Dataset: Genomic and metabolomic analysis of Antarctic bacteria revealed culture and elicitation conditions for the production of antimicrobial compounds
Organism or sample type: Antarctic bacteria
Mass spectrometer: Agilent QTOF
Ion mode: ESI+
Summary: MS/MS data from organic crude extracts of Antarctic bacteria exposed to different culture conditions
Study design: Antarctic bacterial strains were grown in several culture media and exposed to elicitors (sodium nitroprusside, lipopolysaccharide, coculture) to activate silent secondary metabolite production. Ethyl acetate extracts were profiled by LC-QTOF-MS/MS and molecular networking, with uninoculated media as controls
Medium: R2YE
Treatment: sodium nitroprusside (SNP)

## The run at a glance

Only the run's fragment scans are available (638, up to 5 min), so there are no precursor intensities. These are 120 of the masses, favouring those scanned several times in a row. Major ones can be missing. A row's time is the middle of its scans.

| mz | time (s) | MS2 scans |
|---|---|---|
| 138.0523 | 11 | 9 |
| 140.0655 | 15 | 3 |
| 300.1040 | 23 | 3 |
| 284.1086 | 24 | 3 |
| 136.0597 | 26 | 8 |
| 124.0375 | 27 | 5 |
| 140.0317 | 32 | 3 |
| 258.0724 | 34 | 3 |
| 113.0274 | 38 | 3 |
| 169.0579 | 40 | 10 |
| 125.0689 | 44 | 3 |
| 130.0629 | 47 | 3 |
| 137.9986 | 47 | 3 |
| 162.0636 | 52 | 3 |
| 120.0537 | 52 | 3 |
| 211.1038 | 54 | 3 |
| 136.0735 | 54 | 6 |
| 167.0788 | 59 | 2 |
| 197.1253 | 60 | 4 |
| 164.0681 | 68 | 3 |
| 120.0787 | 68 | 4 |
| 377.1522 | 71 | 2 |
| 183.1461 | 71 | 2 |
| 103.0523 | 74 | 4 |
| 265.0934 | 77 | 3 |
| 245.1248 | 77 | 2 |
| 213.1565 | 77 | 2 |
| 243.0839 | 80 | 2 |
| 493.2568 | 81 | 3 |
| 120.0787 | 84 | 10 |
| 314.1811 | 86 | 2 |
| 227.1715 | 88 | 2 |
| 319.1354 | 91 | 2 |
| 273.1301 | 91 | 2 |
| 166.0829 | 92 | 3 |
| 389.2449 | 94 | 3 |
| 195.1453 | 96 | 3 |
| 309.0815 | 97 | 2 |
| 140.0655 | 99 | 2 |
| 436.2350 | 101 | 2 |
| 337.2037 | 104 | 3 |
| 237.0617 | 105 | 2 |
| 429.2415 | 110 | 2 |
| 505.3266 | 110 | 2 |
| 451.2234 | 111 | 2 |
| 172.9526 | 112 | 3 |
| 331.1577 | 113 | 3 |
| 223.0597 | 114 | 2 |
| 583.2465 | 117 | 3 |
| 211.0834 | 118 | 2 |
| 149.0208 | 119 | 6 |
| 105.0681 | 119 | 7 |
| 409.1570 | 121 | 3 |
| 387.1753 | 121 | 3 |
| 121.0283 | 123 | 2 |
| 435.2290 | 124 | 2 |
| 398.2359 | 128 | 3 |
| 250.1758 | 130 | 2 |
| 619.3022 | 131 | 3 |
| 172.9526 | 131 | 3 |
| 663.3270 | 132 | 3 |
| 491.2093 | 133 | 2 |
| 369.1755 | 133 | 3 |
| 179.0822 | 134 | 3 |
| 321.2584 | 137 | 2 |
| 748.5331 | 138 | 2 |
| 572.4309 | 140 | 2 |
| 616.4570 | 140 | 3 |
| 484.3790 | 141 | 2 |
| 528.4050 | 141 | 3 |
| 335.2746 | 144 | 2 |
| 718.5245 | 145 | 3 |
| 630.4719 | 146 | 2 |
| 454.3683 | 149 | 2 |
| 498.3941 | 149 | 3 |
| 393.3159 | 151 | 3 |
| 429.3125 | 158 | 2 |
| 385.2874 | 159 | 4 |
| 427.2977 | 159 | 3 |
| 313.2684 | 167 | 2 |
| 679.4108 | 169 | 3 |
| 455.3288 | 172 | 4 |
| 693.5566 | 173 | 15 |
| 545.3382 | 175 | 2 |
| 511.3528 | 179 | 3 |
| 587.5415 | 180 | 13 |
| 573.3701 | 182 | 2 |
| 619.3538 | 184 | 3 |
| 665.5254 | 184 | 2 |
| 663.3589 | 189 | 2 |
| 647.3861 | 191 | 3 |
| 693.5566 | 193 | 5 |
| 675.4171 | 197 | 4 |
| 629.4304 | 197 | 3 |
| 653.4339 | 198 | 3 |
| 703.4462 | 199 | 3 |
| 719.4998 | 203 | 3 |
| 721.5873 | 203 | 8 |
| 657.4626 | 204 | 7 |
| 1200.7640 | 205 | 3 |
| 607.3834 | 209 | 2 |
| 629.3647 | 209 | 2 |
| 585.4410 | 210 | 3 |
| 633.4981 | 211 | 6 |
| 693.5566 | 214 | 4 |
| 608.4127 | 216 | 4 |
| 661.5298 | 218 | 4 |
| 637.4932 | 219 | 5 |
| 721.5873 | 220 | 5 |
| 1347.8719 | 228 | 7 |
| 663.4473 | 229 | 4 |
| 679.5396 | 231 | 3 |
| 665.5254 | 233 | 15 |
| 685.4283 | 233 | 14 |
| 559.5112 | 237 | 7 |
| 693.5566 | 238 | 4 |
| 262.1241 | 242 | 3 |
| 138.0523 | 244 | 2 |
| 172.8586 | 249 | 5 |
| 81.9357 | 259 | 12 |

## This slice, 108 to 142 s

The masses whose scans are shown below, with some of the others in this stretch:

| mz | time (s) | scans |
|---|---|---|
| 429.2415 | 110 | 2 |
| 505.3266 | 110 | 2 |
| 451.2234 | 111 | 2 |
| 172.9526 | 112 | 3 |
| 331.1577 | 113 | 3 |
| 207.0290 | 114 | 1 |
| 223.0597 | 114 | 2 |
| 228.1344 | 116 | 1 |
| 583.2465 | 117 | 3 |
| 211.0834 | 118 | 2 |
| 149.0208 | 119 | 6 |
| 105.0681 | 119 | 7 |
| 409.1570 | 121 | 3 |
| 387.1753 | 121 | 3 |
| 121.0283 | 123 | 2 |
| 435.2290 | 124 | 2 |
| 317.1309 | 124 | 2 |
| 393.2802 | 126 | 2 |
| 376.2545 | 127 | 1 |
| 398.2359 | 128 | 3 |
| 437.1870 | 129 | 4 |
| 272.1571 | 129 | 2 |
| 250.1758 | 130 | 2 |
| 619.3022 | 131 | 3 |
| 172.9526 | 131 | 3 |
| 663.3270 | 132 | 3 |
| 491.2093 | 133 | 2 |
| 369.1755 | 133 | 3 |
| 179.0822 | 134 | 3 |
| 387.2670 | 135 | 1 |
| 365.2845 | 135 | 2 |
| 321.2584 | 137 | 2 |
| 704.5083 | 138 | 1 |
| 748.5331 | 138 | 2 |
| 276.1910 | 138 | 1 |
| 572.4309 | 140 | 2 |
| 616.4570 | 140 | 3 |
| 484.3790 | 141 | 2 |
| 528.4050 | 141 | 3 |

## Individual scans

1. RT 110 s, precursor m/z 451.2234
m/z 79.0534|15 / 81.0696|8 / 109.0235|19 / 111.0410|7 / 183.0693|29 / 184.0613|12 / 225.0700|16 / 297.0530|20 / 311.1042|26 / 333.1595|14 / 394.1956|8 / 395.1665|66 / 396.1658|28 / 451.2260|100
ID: Ion formula C22H36NaO8+; adduct and structure open. This ion alone may not settle the call.

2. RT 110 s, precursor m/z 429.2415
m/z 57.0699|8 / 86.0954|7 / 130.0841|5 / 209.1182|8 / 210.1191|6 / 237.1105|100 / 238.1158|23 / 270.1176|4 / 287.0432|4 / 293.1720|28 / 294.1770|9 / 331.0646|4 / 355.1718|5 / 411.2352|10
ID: Low-mass fragments fit 86.0954 C5H12N+, 57.0699 C4H9+.

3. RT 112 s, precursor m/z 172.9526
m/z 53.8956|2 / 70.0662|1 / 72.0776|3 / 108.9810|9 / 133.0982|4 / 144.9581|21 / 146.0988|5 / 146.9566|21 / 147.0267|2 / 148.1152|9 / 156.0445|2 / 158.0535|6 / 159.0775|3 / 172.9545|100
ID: Losses from the precursor: CO to 144.9581.

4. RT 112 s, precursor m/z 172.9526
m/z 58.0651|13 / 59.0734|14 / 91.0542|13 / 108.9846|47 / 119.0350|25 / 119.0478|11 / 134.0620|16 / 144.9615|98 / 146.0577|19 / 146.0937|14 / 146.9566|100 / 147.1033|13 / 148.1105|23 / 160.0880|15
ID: Unassigned.

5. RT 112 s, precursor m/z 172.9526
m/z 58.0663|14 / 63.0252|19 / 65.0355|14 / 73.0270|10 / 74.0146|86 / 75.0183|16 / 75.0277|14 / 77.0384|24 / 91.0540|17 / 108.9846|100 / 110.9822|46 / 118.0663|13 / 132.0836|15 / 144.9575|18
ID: Likely inorganic or metal-containing ion. This scan alone may not settle the call. Estimated probability 0.78.

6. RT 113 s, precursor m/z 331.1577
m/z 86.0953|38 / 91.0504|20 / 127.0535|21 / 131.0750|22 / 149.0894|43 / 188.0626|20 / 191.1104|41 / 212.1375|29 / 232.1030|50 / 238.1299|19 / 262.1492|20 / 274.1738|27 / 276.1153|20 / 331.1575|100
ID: Low-mass fragments fit 86.0953 C5H12N+. Possible markers: 86.0953 (leucine or isoleucine immonium).

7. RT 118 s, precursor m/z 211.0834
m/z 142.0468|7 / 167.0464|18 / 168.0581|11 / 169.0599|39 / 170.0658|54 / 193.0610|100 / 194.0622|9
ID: Best ion formula, uncertain: C13H11N2O+. This scan alone may not settle the call. Much of the strong signal is not assigned to this ion.

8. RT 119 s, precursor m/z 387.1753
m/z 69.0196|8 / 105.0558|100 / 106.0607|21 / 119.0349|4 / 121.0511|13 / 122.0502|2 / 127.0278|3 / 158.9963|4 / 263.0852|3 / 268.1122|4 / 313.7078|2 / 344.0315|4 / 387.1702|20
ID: Best ion formula, uncertain: C22H27O6+. This scan alone may not settle the call. Estimated probability 0.70.
Chance of each structure for C22H26O6 [M+H]+:
Cc1ccc(C2OC3COC(c4ccc(C)cc4)OC3C(C(O)CO)O2)cc1, p=32%
Cc1ccc(C2OCC(C3OC(c4ccc(C)cc4)OC3C(O)CO)O2)cc1, p=3%
not listed, p=65%

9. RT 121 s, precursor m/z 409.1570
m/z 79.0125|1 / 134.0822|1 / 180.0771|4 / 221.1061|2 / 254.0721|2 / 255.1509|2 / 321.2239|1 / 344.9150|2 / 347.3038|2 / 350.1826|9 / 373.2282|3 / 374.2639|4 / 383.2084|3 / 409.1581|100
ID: Best ion formula, uncertain: C22H26NaO6+. This scan alone may not settle the call.

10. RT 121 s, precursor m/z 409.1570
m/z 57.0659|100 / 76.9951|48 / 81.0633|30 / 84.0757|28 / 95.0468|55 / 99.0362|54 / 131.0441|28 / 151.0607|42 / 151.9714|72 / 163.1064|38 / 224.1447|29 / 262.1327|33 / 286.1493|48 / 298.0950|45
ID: Best ion formula, uncertain: C22H26NaO6+. This scan alone may not settle the call. Much of the strong signal is not assigned to this ion.

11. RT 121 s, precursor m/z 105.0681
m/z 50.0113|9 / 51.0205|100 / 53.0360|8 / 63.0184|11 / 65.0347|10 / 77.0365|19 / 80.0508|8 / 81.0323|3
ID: Losses from the precursor: C2H4 to 77.0365.

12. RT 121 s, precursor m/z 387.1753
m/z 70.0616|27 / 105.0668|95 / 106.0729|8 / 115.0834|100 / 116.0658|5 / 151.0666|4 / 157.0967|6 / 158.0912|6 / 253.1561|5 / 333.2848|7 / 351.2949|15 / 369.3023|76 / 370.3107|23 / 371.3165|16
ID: Best ion formula, uncertain: C22H27O6+. This scan alone may not settle the call.

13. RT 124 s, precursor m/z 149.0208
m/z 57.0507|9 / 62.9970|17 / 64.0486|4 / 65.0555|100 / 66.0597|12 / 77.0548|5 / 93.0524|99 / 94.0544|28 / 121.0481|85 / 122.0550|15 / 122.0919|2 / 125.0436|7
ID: Best ion formula, uncertain: C6H6NaO3+. This ion alone may not settle the call. Much of the strong signal is not assigned to this ion.

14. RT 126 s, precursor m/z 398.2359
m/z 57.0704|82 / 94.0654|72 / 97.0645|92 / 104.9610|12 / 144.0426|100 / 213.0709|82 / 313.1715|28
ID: Ion C21H33N3NaO3+, likely [M+Na]+ of C21H33N3O3; structure open. This ion alone may not settle the call. Estimated probability 0.78.

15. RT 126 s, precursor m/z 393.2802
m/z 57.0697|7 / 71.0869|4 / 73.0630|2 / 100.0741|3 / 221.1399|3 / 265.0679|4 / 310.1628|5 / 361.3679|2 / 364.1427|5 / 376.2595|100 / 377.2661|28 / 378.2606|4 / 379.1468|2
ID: Elutes with scan 14, and together they fit one molecule, C21H33N3O3, as [M+Na]+ there and [M+NH4]+ here. The ion is then C21H37N4O3+.
Chance of each structure for C21H33N3O3 [M+NH4]+:
CC(C)(C)C(=O)Nc1cc(NC(=O)C(C)(C)C)cc(NC(=O)C(C)(C)C)c1, p=46%
not listed, p=54%

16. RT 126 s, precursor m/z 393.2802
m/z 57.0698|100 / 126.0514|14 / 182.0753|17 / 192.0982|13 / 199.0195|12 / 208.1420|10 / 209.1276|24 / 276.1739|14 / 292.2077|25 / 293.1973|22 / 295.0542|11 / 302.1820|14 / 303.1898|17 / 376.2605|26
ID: Appears at about the same time as scan 14, and the two masses fit one molecule, C21H33N3O3, as [M+Na]+ there and [M+NH4]+ here. From this scan alone: Low-mass fragments fit 57.0698 C4H9+.

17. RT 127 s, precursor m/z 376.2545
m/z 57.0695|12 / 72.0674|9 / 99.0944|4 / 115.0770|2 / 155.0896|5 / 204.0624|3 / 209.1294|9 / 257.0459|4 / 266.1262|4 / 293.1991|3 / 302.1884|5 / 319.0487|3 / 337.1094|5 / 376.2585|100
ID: Elutes with scan 14, and together they fit one molecule, C21H33N3O3, as [M+Na]+ there and [M+H]+ here. Tentatively CC(C)(C)C(=O)Nc1cc(NC(=O)C(C)(C)C)cc(NC(=O)C(C)(C)C)c1 (C21H33N3O3, [M+H]+). This scan alone may not settle the call. Estimated probability 0.60.
Chance of each structure for C21H33N3O3 [M+H]+:
CC(C)(C)C(=O)Nc1cc(NC(=O)C(C)(C)C)cc(NC(=O)C(C)(C)C)c1, p=60%
not listed, p=40%

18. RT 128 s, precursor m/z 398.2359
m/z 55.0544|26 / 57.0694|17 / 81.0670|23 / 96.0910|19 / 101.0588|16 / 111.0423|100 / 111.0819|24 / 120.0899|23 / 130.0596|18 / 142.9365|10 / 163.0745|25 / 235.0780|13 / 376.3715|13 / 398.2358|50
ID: Appears at about the same time as scan 17, and the two masses fit one molecule, C21H33N3O3, as [M+H]+ there and [M+Na]+ here. Tentatively CC(C)(C)C(=O)Nc1cc(NC(=O)C(C)(C)C)cc(NC(=O)C(C)(C)C)c1 (C21H33N3O3, [M+Na]+). This ion alone may not settle the call. Estimated probability 0.54.

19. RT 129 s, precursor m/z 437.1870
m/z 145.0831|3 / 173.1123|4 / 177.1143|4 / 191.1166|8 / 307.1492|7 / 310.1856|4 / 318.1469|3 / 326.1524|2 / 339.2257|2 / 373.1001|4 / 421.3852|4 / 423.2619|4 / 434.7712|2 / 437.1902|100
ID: Best ion formula, uncertain: C24H30NaO6+. This ion alone may not settle the call.

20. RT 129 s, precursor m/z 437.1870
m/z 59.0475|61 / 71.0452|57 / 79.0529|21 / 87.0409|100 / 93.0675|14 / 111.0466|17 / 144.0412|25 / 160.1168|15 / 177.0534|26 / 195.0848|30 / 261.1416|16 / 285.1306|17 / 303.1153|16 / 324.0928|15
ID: Best ion formula, uncertain: C24H30NaO6+. This ion alone may not settle the call. Estimated probability 0.70.

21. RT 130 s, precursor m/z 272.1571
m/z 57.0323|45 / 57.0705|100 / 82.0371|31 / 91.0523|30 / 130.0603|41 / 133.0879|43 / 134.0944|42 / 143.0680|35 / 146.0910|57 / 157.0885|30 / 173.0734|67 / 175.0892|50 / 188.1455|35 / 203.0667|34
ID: Low-mass fragments fit 57.0705 C4H9+, 57.0323 C3H5O+.

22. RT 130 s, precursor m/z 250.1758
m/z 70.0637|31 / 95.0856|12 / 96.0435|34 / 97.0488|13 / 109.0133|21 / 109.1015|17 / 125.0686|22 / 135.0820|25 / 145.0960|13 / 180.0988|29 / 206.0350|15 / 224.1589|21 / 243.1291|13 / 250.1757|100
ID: Low-mass fragments fit 109.1015 C8H13+, 95.0856 C7H11+, 70.0637 C4H8N+. Possible markers: 70.0637 (proline immonium).

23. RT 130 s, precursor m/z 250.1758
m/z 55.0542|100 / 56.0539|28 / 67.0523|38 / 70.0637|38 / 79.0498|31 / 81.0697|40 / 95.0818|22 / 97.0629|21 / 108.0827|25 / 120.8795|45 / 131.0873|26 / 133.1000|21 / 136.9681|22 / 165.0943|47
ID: Low-mass fragments fit 70.0637 C4H8N+, 55.0542 C4H7+. Possible markers: 70.0637 (proline immonium).

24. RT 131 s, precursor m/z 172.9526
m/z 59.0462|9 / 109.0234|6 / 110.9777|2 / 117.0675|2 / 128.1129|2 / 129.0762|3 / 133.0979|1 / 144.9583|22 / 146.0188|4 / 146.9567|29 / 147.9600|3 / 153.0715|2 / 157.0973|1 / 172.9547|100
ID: Likely inorganic or metal-containing ion. Estimated probability 0.80.

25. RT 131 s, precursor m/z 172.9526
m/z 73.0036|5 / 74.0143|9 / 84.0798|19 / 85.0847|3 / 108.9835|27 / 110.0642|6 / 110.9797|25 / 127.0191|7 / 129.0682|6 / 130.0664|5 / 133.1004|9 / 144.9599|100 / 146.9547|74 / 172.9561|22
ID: Likely inorganic or metal-containing ion. Estimated probability 0.80.

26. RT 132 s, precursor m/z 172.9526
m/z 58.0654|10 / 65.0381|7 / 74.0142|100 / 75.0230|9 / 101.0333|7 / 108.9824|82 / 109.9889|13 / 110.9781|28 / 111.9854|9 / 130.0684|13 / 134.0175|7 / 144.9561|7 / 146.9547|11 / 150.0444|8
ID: Likely inorganic or metal-containing ion. This scan alone may not settle the call. Estimated probability 0.78.

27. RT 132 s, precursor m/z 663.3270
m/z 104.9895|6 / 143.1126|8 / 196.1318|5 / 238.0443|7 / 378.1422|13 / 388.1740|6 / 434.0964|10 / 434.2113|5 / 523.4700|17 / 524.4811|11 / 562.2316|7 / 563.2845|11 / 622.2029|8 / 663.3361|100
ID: Best ion formula, uncertain: C31H52KN4O9+. This ion alone may not settle the call. Estimated probability 0.57.

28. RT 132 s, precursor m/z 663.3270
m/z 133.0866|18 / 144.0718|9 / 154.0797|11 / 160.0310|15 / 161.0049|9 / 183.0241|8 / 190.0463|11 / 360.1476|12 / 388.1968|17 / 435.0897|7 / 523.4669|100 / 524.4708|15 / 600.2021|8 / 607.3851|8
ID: Best ion formula, uncertain: C31H52KN4O9+. This ion alone may not settle the call.

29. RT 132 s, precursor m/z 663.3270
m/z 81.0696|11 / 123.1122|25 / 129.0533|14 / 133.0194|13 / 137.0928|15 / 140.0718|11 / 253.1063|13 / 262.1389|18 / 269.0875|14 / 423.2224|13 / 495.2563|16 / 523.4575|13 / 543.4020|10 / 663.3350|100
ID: Not annotated.

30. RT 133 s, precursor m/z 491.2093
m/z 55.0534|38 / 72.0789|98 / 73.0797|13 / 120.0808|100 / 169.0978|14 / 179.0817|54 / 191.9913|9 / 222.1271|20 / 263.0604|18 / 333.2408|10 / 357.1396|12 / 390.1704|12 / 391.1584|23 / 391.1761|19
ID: Low-mass fragments fit 120.0808 C8H10N+, 72.0789 C4H10N+, 55.0534 C4H7+. Possible markers: 120.0808 (phenylalanine immonium).

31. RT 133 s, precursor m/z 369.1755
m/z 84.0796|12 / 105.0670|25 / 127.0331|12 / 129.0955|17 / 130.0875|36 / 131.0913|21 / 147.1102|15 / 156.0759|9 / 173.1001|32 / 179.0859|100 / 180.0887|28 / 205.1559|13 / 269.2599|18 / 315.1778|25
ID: Best ion formula, uncertain: C21H25N2O4+. This scan alone may not settle the call.

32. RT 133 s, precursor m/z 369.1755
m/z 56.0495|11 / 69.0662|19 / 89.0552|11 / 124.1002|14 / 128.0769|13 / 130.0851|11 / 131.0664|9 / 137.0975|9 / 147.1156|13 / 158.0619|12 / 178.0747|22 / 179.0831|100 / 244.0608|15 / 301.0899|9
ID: Ion C21H25N2O4+, likely [M+H]+ of C21H24N2O4; structure open. Estimated probability 0.83. Likely class: Fluorenes. This scan alone may not settle the call.
Chance of each structure for C21H24N2O4 [M+H]+:
Fmoc-Lys-OH, NCCCCC(NC(=O)OCC1c2ccccc2-c2ccccc21)C(=O)O, p=29%
NC(CCCCNC(=O)OCC1c2ccccc2-c2ccccc21)C(=O)O, p=12%
not listed, p=59%

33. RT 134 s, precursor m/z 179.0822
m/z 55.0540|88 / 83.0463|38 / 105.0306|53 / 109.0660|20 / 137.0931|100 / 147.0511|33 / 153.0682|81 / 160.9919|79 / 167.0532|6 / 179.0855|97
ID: Low-mass fragments fit 109.0660 C7H9O+, 55.0540 C4H7+.

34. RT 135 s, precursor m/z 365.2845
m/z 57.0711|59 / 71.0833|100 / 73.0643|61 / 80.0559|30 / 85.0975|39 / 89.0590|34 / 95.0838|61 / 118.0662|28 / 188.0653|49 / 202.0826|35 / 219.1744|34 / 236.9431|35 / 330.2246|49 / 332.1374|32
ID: Low-mass fragments fit 89.0590 C4H9O2+, 57.0711 C4H9+. Possible markers: 89.0590 (polyethylene glycol unit).

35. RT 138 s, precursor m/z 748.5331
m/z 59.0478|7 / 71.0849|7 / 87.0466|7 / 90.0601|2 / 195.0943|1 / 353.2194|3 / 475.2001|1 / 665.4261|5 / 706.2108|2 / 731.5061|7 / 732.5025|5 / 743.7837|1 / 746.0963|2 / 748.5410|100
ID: Losses from the precursor: NH3 to 731.5061. Ion formula C36H78NO14+; adduct and structure open. Estimated probability 0.92. Likely class: Organooxygen compounds. This scan alone may not settle the call.

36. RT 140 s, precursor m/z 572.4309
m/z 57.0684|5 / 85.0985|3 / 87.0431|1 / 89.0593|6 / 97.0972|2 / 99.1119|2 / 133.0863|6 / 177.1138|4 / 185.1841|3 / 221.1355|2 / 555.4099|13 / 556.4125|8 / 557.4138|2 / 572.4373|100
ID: Peaks explained: 555.4099 C28H59O10+, 133.0863 C6H13O3+, 89.0593 C4H9O2+, 57.0684 C4H9+. Best ion formula, uncertain: C28H62NO10+. Estimated probability 0.82. Likely class: Organooxygen compounds.

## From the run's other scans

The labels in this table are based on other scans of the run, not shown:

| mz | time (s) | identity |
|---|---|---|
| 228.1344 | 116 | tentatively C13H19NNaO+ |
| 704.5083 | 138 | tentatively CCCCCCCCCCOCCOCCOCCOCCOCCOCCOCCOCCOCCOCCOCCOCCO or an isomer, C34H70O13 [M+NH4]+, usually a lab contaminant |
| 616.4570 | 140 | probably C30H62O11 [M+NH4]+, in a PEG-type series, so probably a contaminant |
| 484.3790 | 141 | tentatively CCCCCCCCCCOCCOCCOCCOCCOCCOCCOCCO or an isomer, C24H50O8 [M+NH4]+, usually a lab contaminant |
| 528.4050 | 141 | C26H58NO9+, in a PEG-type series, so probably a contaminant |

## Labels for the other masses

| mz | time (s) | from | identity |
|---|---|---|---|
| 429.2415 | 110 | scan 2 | not assigned |
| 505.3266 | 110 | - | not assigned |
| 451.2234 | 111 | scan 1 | probably C22H36NaO8+ |
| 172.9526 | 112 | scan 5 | probably an inorganic or metal-containing ion |
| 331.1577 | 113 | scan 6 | not assigned |
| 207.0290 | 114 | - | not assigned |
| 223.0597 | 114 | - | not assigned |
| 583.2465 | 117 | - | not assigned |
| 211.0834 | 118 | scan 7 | tentatively C13H11N2O+ (the spectrum may be mixed) |
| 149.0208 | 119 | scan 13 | tentatively C6H6NaO3+ (the spectrum may be mixed) |
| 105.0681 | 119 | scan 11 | not assigned |
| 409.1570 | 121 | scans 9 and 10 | tentatively C22H26NaO6+ |
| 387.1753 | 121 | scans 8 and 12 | tentatively C22H27O6+ |
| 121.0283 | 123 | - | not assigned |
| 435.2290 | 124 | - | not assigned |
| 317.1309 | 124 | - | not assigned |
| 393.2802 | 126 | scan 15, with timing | probably [M+NH4]+ of the molecule that gives 376.2545 (C21H33N3O3), usually a lab contaminant |
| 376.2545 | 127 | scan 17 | tentatively CC(C)(C)C(=O)Nc1cc(NC(=O)C(C)(C)C)cc(NC(=O)C(C)(C)C)c1, C21H33N3O3 [M+H]+, usually a lab contaminant |
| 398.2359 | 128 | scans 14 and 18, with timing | probably [M+Na]+ of the molecule that gives 376.2545 (C21H33N3O3), usually a lab contaminant |
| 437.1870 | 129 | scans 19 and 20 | tentatively C24H30NaO6+ |
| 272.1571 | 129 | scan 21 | not assigned |
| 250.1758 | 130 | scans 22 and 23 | not assigned |
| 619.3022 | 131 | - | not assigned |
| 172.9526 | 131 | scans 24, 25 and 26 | probably an inorganic or metal-containing ion |
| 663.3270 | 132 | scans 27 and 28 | tentatively C31H52KN4O9+ |
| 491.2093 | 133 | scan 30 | not assigned |
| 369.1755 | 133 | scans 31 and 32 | probably C21H24N2O4 [M+H]+ |
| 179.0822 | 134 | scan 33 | not assigned |
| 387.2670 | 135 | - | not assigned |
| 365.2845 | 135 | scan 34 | not assigned |
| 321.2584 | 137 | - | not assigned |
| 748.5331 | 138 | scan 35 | probably C36H78NO14+ |
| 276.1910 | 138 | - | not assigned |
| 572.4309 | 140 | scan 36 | tentatively C28H62NO10+, in a PEG-type series, so probably a contaminant |

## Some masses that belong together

- At 127 s, 3 masses probably come from one molecule, tentatively CC(C)(C)C(=O)Nc1cc(NC(=O)C(C)(C)C)cc(NC(=O)C(C)(C)C)c1 (C21H33N3O3), usually a lab contaminant: 376.2545 [M+H]+, 398.2359 [M+Na]+ and 393.2802 [M+NH4]+.